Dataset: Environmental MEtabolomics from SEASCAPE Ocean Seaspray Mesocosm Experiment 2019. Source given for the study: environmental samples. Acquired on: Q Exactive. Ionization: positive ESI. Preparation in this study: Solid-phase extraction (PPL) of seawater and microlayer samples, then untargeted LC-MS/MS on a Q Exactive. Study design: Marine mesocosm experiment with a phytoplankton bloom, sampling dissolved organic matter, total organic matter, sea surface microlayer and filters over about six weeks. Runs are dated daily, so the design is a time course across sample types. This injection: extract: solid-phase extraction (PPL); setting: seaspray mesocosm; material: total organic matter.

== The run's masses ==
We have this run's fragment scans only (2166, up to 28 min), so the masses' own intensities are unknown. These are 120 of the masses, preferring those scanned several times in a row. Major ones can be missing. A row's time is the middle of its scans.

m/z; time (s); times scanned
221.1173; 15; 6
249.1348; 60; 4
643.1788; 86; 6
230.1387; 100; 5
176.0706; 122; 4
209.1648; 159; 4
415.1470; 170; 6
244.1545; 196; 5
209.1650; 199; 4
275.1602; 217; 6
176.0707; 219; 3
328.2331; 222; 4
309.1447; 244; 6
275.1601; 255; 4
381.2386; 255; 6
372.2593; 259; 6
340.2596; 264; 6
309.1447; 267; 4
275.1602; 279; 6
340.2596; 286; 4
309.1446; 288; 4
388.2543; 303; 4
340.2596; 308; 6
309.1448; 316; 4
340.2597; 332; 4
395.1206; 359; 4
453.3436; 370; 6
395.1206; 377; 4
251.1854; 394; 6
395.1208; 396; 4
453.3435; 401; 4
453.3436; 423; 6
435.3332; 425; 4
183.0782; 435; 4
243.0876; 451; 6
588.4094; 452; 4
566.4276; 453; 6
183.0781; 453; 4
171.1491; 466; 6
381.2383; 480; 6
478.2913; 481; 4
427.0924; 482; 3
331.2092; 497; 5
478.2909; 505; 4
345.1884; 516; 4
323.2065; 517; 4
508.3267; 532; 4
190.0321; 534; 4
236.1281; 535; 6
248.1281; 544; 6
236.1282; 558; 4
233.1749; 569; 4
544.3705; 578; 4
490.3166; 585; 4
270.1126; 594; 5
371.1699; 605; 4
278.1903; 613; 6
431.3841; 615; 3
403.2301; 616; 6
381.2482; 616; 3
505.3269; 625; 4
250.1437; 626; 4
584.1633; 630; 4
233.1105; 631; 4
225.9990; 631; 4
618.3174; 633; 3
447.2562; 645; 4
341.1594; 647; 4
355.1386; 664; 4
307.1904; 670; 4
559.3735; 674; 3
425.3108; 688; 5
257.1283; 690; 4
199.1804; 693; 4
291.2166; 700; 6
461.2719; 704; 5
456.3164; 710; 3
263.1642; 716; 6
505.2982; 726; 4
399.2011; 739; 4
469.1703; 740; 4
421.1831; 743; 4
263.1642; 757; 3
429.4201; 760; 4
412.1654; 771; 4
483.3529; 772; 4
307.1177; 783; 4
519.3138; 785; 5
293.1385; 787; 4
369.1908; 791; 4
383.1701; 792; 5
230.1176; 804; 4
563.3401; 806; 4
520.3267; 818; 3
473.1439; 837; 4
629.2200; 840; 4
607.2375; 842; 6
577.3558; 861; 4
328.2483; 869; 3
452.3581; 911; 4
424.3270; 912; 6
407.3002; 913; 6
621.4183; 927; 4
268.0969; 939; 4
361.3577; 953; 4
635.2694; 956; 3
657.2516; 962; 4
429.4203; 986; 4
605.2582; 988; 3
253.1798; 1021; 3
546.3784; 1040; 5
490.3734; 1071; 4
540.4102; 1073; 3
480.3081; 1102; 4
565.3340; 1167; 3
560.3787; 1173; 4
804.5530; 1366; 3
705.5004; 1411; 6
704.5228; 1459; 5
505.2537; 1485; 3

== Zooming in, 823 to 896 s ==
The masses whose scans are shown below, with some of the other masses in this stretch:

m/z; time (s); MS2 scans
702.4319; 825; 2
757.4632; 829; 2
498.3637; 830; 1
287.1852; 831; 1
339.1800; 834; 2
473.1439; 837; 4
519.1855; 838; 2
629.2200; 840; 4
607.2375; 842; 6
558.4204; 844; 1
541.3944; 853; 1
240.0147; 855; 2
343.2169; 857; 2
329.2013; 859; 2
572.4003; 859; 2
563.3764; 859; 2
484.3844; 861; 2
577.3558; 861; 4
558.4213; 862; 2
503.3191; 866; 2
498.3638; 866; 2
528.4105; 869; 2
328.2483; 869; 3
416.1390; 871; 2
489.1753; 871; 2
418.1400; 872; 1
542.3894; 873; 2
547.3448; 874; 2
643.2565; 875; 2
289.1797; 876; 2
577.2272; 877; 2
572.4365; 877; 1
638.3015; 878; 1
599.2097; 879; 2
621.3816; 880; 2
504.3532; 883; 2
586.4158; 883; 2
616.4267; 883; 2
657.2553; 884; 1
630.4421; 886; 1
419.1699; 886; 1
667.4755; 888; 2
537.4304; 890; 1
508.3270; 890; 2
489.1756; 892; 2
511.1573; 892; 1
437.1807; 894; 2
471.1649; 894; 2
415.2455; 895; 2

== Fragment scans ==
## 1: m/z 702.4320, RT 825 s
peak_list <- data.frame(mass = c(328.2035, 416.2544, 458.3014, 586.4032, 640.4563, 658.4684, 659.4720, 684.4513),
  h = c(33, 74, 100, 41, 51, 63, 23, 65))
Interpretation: Ion formula probably C38H60N3O9+. A better scan would help confirm this.

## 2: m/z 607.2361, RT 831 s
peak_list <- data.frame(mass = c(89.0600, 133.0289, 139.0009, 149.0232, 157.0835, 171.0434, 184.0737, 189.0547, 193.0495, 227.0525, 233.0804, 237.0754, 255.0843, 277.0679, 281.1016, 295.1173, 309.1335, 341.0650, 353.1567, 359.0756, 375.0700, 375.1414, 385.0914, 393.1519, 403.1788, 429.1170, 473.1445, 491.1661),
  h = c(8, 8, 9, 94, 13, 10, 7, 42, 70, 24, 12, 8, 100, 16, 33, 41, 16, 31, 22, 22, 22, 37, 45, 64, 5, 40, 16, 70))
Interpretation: C28H40NaO13+; most likely C28H40O13 as [M+Na]+. No structure assigned. Estimated probability 0.77.
Fragment ions: 393.1519 = C18H26NaO8+; 375.1414 = C18H24NaO7+; 353.1567 = C16H26NaO7+; 309.1335 = C16H21O6+; 295.1173 = C15H19O6+; 281.1016 = C14H17O6+; 277.0679 = C12H14NaO6+; 255.0843 = C10H16NaO6+; 237.0754 = C12H13O5+; 233.0804 = C13H13O4+; 227.0525 = C8H12NaO6+; 193.0495 = C10H9O4+; 189.0547 = C11H9O3+; 171.0434 = C11H7O2+; 157.0835 = C6H14NaO3+; 149.0232 = C8H5O3+; 139.0009 = C4H4NaO4+; 133.0289 = C8H5O2+; 89.0600 = C4H9O2+

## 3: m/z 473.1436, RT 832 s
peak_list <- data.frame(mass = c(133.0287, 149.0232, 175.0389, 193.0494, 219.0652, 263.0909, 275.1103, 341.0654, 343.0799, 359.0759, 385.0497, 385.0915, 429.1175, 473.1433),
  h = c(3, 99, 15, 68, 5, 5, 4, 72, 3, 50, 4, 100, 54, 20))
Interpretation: [M+H]+ of C24H24O10; a weak lead is O=C1OCCOCCOC(=O)c2cccc(c2)C(=O)OCCOCCOC(=O)c2cccc1c2 or something close to it. Estimated probability 0.52. Class: Carboxylic acids and derivatives.
Fragment ions: 473.1433 = precursor; 429.1175 = C22H21O9+; 385.0915 = C20H17O8+; 359.0759 = C18H15O8+; 341.0654 = C18H13O7+; 263.0909 = C14H15O5+; 219.0652 = C12H11O4+; 193.0494 = C10H9O4+; 175.0389 = C10H7O3+; 149.0232 = C8H5O3+

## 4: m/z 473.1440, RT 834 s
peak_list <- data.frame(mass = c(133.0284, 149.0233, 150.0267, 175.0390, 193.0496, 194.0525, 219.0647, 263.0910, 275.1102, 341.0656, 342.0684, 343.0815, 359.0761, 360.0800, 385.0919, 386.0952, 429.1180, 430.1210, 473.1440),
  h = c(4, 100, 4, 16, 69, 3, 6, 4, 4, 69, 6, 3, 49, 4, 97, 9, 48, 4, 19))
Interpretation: [M+H]+ of C24H24O10; a weak lead is O=C1OCCOCCOC(=O)c2cccc(c2)C(=O)OCCOCCOC(=O)c2cccc1c2 or something close to it. Estimated probability 0.52. Class: Carboxylic acids and derivatives.
Fragment ions: 473.1440 = precursor; 429.1180 = C22H21O9+; 385.0919 = C20H17O8+; 359.0761 = C18H15O8+; 341.0656 = C18H13O7+; 263.0910 = C14H15O5+; 219.0647 = C12H11O4+; 193.0496 = C10H9O4+; 175.0390 = C10H7O3+; 149.0233 = C8H5O3+

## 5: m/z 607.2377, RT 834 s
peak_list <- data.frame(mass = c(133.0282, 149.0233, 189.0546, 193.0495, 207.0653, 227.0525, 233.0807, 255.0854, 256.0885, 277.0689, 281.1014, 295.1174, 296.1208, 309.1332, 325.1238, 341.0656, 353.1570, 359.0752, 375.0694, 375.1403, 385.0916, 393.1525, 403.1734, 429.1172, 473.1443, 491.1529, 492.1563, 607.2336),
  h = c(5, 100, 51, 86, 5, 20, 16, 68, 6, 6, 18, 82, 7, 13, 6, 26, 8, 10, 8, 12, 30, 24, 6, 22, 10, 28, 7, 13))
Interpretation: Ion formula probably C28H40NaO13+. A better scan would help confirm this. Estimated probability 0.68.
Fragment ions: 607.2336 = precursor; 491.1529 = C22H28NaO11+; 403.1734 = C20H28NaO7+; 393.1525 = C18H26NaO8+; 375.0694 = C16H16NaO9+; 353.1570 = C16H26NaO7+; 309.1332 = C16H21O6+; 295.1174 = C15H19O6+; 281.1014 = C14H17O6+; 277.0689 = C12H14NaO6+; 255.0854 = C12H15O6+; 233.0807 = C13H13O4+; 227.0525 = C8H12NaO6+; 207.0653 = C11H11O4+; 193.0495 = C10H9O4+; 189.0546 = C11H9O3+; 149.0233 = C8H5O3+; 133.0282 = C8H5O2+

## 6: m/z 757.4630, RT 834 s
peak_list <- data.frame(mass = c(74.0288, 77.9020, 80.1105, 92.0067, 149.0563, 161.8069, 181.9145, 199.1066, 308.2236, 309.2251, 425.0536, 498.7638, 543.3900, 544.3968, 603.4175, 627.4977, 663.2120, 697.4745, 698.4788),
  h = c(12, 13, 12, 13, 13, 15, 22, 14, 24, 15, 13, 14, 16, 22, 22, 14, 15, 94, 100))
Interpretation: Ion formula probably C42H65N2O10+. A better scan would help confirm this.

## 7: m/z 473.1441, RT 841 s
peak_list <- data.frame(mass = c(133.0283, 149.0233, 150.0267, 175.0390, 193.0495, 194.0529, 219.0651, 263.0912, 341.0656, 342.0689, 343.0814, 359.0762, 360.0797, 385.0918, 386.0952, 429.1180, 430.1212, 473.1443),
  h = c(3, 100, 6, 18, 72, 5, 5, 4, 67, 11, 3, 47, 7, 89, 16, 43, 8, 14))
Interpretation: [M+H]+ of C24H24O10; a weak lead is O=C1OCCOCCOC(=O)c2cccc(c2)C(=O)OCCOCCOC(=O)c2cccc1c2 or something close to it. Estimated probability 0.52. Class: Carboxylic acids and derivatives.
Fragment ions: 473.1443 = precursor; 429.1180 = C22H21O9+; 385.0918 = C20H17O8+; 359.0762 = C18H15O8+; 341.0656 = C18H13O7+; 263.0912 = C14H15O5+; 219.0651 = C12H11O4+; 193.0495 = C10H9O4+; 175.0390 = C10H7O3+; 149.0233 = C8H5O3+

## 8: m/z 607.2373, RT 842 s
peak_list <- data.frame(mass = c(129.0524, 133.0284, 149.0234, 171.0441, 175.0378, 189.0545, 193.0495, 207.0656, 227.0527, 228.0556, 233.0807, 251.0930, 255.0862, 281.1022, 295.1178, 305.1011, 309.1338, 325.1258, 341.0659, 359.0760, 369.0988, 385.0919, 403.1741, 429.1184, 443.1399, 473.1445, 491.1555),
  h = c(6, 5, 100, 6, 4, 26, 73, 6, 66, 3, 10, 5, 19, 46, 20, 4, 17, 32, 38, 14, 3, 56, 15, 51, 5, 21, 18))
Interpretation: C28H40NaO13+; most likely C28H40O13 as [M+Na]+. No structure assigned. A better scan would help confirm this. Estimated probability 0.75.
Fragment ions: 403.1741 = C22H27O7+; 325.1258 = C14H22NaO7+; 309.1338 = C16H21O6+; 295.1178 = C15H19O6+; 281.1022 = C14H17O6+; 255.0862 = C12H15O6+; 233.0807 = C13H13O4+; 227.0527 = C8H12NaO6+; 207.0656 = C11H11O4+; 193.0495 = C10H9O4+; 189.0545 = C11H9O3+; 171.0441 = C11H7O2+; 149.0234 = C8H5O3+; 133.0284 = C8H5O2+; 129.0524 = C4H10NaO3+

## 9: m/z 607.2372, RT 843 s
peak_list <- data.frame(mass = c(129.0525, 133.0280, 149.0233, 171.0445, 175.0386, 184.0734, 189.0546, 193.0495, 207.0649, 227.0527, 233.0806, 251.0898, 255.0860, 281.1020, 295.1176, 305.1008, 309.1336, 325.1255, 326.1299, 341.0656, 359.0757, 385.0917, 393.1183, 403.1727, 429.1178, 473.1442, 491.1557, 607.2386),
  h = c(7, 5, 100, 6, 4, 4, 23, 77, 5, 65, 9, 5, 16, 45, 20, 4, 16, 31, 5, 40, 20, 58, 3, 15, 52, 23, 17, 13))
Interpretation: C28H40NaO13+; most likely C28H40O13 as [M+Na]+. No structure assigned. A better scan would help confirm this. Estimated probability 0.73.
Fragment ions: 607.2386 = precursor; 403.1727 = C20H28NaO7+; 325.1255 = C14H22NaO7+; 309.1336 = C16H21O6+; 295.1176 = C15H19O6+; 281.1020 = C14H17O6+; 255.0860 = C12H15O6+; 251.0898 = C11H16NaO5+; 233.0806 = C13H13O4+; 227.0527 = C8H12NaO6+; 207.0649 = C11H11O4+; 193.0495 = C10H9O4+; 189.0546 = C11H9O3+; 171.0445 = C11H7O2+; 149.0233 = C8H5O3+; 133.0280 = C8H5O2+; 129.0525 = C4H10NaO3+

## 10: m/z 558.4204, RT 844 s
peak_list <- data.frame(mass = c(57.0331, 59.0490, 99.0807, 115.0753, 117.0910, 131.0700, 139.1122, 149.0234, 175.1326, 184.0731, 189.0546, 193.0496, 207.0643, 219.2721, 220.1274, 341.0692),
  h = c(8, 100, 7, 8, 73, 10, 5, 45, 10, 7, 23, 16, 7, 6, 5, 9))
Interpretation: [M+NH4]+ of C27H56O10, probably PPG (9), CC(O)COC(C)COC(C)COC(C)COC(C)COC(C)COC(C)COC(C)COC(C)CO. Estimated probability 0.86. Class: Organooxygen compounds.
Fragment ions: 207.0643 = C11H11O4+; 193.0496 = C10H9O4+; 189.0546 = C11H9O3+; 175.1326 = C9H19O3+; 149.0234 = C8H5O3+; 139.1122 = C9H15O+; 131.0700 = C6H11O3+; 117.0910 = C6H13O2+; 115.0753 = C6H11O2+; 99.0807 = C6H11O+; 59.0490 = C3H7O+; 57.0331 = C3H5O+
Structure candidates for C27H56O10 [M+NH4]+, most likely first: PPG (9), CC(O)COC(C)COC(C)COC(C)COC(C)COC(C)COC(C)COC(C)COC(C)CO, p=86%; something else, p=14%

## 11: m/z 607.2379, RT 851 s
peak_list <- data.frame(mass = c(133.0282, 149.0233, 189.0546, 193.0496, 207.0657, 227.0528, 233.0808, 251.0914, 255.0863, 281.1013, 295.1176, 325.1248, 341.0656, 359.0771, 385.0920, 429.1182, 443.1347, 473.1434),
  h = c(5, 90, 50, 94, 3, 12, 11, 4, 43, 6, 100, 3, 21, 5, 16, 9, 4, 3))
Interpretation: Ion formula probably C28H40NaO13+. A better scan would help confirm this. Estimated probability 0.61.
Fragment ions: 295.1176 = C15H19O6+; 281.1013 = C14H17O6+; 255.0863 = C12H15O6+; 233.0808 = C13H13O4+; 227.0528 = C8H12NaO6+; 193.0496 = C10H9O4+; 189.0546 = C11H9O3+; 149.0233 = C8H5O3+; 133.0282 = C8H5O2+

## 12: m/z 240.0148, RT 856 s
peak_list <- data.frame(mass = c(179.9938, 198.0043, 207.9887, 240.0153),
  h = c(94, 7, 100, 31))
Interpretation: [M+H]+ of C10H9NO2S2, probably methyl 2-(1,3-benzothiazol-2-ylsulfanyl)acetate, COC(=O)CSc1nc2ccccc2s1. Estimated probability 0.80. Class: Benzothiazoles.
Fragment ions: 240.0153 = precursor; 207.9887 = C9H6NOS2+; 198.0043 = C8H8NOS2+; 179.9938 = C8H6NS2+ (*CSc1nc2ccccc2s1)
Structure candidates for C10H9NO2S2 [M+H]+, most likely first: methyl 2-(1,3-benzothiazol-2-ylsulfanyl)acetate, COC(=O)CSc1nc2ccccc2s1, p=80%; something else, p=20%

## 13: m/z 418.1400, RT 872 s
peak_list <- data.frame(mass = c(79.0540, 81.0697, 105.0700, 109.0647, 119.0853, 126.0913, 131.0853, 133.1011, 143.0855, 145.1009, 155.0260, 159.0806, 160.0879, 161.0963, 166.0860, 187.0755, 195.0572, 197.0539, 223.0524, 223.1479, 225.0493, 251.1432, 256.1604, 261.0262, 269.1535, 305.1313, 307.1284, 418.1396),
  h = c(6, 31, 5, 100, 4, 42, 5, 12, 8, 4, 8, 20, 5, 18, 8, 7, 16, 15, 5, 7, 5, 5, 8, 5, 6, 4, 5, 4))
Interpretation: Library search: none. Formula: undetermined. Low-mass fragments fit 143.0855 C11H11+, 133.1011 C10H13+, 126.0913 C7H12NO+, 109.0647 C7H9O+, 81.0697 C6H9+, 79.0540 C6H7+.

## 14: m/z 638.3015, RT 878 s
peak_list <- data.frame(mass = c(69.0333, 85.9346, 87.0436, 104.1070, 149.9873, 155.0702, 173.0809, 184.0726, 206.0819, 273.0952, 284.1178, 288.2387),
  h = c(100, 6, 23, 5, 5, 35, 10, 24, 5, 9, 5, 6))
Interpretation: [M+NH4]+ of C28H44O15, probably CC(O)CC(=O)OC(C)CC(=O)OC(C)CC(=O)OC(C)CC(=O)OC(C)CC(=O)OC(C)CC(=O)OC(C)CC(=O)O. Estimated probability 0.75. Class: Carboxylic acids and derivatives.
Fragment ions: 206.0819 = C11H12NO3+; 173.0809 = C8H13O4+; 155.0702 = C8H11O3+; 87.0436 = C4H7O2+; 69.0333 = C4H5O+
Structure candidates for C28H44O15 [M+NH4]+, most likely first: CC(O)CC(=O)OC(C)CC(=O)OC(C)CC(=O)OC(C)CC(=O)OC(C)CC(=O)OC(C)CC(=O)OC(C)CC(=O)O, p=75%; something else, p=25%

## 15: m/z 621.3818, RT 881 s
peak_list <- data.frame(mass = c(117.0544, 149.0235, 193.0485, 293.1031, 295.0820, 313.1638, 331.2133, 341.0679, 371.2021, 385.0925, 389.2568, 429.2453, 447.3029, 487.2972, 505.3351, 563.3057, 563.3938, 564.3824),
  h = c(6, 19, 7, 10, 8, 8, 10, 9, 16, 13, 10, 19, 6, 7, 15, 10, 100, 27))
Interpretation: Composition C29H58NaO12+; not identified further. This ion alone may not settle the call.

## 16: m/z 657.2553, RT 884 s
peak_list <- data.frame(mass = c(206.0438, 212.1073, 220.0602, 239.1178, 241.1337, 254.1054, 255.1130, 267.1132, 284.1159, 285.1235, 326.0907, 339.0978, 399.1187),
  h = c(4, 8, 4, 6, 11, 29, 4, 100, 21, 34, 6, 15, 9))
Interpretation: Ion formula probably C35H37N4O9+. Estimated probability 0.69. Class: Tetrapyrroles and derivatives.
Fragment ions: 399.1187 = C20H19N2O7+; 339.0978 = C18H15N2O5+; 285.1235 = C16H17N2O3+; 284.1159 = C16H16N2O3+•; 267.1132 = C16H15N2O2+; 255.1130 = C15H15N2O2+; 254.1054 = C15H14N2O2+•; 241.1337 = C15H17N2O+; 239.1178 = C15H15N2O+; 220.0602 = C11H10NO4+; 212.1073 = C14H14NO+

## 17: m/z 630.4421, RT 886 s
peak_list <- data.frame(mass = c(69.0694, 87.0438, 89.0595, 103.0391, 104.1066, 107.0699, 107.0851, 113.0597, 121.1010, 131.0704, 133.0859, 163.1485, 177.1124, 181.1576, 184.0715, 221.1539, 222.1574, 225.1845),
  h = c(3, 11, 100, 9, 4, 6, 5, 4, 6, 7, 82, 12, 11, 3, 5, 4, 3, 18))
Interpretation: [M+NH4]+ of C30H60O12; a weak lead is CCCCCCCCCC(=O)OCCOCCOCCOCCOCCOCCOCCOCCOCCOCCO or something close to it. Estimated probability 0.50.
Fragment ions: 225.1845 = C14H25O2+; 177.1124 = C8H17O4+; 163.1485 = C12H19+; 133.0859 = C6H13O3+; 131.0704 = C6H11O3+; 121.1010 = C9H13+; 107.0851 = C8H11+; 107.0699 = C4H11O3+; 103.0391 = C4H7O3+; 89.0595 = C4H9O2+; 87.0438 = C4H7O2+

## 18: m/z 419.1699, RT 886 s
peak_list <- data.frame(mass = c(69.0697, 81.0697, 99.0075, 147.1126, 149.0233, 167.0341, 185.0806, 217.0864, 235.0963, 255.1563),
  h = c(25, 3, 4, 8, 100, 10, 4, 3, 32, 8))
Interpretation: Ion formula probably C22H27O8+. Estimated probability 0.66.
Fragment ions: 235.0963 = C13H15O4+; 185.0806 = C9H13O4+; 167.0341 = C8H7O4+; 149.0233 = C8H5O3+; 99.0075 = C4H3O3+; 69.0697 = C5H9+

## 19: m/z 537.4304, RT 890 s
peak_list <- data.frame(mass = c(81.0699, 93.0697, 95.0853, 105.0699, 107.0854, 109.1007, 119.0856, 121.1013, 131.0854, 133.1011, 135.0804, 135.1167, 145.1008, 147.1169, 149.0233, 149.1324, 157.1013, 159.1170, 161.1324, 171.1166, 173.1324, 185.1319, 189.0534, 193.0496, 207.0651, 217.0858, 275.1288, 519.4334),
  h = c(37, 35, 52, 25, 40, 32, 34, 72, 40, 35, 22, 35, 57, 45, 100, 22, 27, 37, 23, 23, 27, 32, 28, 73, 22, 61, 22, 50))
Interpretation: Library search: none. Formula: undetermined. Low-mass fragments fit 173.1324 C13H17+, 171.1166 C13H15+, 161.1324 C12H17+, 159.1170 C12H15+, 157.1013 C12H13+, 149.1324 C11H17+, 147.1169 C11H15+, 145.1008 C11H13+, 135.1167 C10H15+, 135.0804 C9H11O+, 133.1011 C10H13+, 131.0854 C10H11+, 121.1013 C9H13+, 119.0856 C9H11+, 107.0854 C8H11+, 105.0699 C8H9+, 95.0853 C7H11+, 93.0697 C7H9+, 81.0699 C6H9+.

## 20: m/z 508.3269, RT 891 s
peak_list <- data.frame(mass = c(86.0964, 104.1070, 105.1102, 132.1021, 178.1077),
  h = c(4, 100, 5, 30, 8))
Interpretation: Likely CCC=CCC=CCC=CCC=CCC=CCC(=O)OCC(O)COC(OCC[N+](C)(C)C)C(=O)[O-] or a close isomer (C28H45NO7, [M+H]+). Estimated probability 0.71.
Fragment ions: 178.1077 = C7H16NO4+; 132.1021 = C6H14NO2+; 104.1070 = C5H14NO+; 86.0964 = C5H12N+

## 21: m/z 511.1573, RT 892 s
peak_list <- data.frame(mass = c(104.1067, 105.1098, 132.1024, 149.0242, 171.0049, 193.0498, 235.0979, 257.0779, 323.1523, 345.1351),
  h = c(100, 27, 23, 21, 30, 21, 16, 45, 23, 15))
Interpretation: Composition C25H28NaO10+; not identified further. This ion alone may not settle the call.

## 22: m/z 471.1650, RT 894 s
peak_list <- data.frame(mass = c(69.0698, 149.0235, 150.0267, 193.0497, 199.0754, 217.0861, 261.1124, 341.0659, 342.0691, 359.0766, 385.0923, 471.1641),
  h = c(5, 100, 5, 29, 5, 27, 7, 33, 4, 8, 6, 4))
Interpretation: Ion formula probably C25H27O9+. Possibly formed in the source. Estimated probability 0.59.
Fragment ions: 471.1641 = precursor; 385.0923 = C20H17O8+; 359.0766 = C18H15O8+; 341.0659 = C18H13O7+; 261.1124 = C15H17O4+; 217.0861 = C13H13O3+; 199.0754 = C13H11O2+; 193.0497 = C10H9O4+; 149.0235 = C8H5O3+; 69.0698 = C5H9+

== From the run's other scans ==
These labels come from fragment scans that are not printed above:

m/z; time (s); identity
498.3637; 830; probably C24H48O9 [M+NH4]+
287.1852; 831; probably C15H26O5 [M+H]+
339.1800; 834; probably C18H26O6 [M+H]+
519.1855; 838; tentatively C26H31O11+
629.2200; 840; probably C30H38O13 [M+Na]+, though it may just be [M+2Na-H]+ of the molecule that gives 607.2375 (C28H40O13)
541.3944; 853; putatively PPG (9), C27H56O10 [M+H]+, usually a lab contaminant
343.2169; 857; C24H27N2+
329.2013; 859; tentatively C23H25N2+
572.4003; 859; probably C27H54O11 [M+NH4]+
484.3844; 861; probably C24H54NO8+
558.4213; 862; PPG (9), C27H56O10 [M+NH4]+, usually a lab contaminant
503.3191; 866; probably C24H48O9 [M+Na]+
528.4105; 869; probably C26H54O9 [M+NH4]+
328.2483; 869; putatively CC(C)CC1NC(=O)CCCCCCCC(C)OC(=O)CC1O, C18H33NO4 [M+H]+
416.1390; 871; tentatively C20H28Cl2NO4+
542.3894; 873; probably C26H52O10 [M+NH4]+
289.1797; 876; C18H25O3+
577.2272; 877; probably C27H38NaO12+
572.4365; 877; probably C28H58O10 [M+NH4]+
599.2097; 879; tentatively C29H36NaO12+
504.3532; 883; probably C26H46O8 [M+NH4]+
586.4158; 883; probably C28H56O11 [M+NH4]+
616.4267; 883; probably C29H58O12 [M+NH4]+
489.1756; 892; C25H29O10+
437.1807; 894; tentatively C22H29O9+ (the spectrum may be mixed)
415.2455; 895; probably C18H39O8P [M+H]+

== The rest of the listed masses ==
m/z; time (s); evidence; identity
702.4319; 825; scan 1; tentatively C38H60N3O9+
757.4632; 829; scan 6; tentatively C42H65N2O10+
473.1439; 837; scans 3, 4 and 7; tentatively O=C1OCCOCCOC(=O)c2cccc(c2)C(=O)OCCOCCOC(=O)c2cccc1c2 or an isomer, C24H24O10 [M+H]+, usually a lab contaminant
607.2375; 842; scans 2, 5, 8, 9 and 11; probably C28H40O13 [M+Na]+
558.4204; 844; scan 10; likely PPG (9), C27H56O10 [M+NH4]+, usually a lab contaminant
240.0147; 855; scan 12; likely methyl 2-(1,3-benzothiazol-2-ylsulfanyl)acetate, C10H9NO2S2 [M+H]+, usually a lab contaminant
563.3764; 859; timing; probably [M+Na]+ of the molecule that gives 558.4213 (PPG (9)), usually a lab contaminant
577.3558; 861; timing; probably [M+Na]+ of the molecule that gives 572.4003 (C27H54O11)
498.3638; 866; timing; probably [M+NH4]+ of the molecule that gives 503.3191 (C24H48O9)
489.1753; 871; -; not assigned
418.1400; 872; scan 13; not assigned
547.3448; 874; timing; probably [M+Na]+ of the molecule that gives 542.3894 (C26H52O10)
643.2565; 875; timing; probably [M+Na]+ of the molecule that gives 638.3015 (C28H44O15), usually a lab contaminant
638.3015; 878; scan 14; likely CC(O)CC(=O)OC(C)CC(=O)OC(C)CC(=O)OC(C)CC(=O)OC(C)CC(=O)OC(C)CC(=O)OC(C)CC(=O)O, C28H44O15 [M+NH4]+, usually a lab contaminant
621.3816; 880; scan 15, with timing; probably [M+Na]+ of the molecule that gives 616.4267 (C29H58O12)
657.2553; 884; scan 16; tentatively C35H37N4O9+
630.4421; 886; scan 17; tentatively CCCCCCCCCC(=O)OCCOCCOCCOCCOCCOCCOCCOCCOCCOCCO or an isomer, C30H60O12 [M+NH4]+, usually a lab contaminant
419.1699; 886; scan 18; tentatively C22H27O8+
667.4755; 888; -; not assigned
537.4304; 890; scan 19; not assigned
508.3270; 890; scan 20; likely CCC=CCC=CCC=CCC=CCC=CCC(=O)OCC(O)COC(OCC[N+](C)(C)C)C(=O)[O-] or an isomer, C28H45NO7 [M+H]+
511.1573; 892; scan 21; probably C25H28NaO10+
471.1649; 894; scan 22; tentatively C25H27O9+

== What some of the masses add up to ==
- At 859 s, 2 masses probably come from one molecule, C27H54O11: 572.4003 [M+NH4]+ and 577.3558 [M+Na]+.
- At 862 s, 2 masses probably come from one molecule, PPG (9) (C27H56O10), usually a lab contaminant: 558.4213 [M+NH4]+ and 563.3764 [M+Na]+.
- At 866 s, 2 masses probably come from one molecule, C24H48O9: 503.3191 [M+Na]+ and 498.3638 [M+NH4]+.
- At 873 s, 2 masses probably come from one molecule, C26H52O10: 542.3894 [M+NH4]+ and 547.3448 [M+Na]+.
- At 878 s, 2 masses probably come from one molecule, likely CC(O)CC(=O)OC(C)CC(=O)OC(C)CC(=O)OC(C)CC(=O)OC(C)CC(=O)OC(C)CC(=O)OC(C)CC(=O)O (C28H44O15), usually a lab contaminant: 638.3015 [M+NH4]+ and 643.2565 [M+Na]+.
- At 883 s, 2 masses probably come from one molecule, C29H58O12: 616.4267 [M+NH4]+ and 621.3816 [M+Na]+.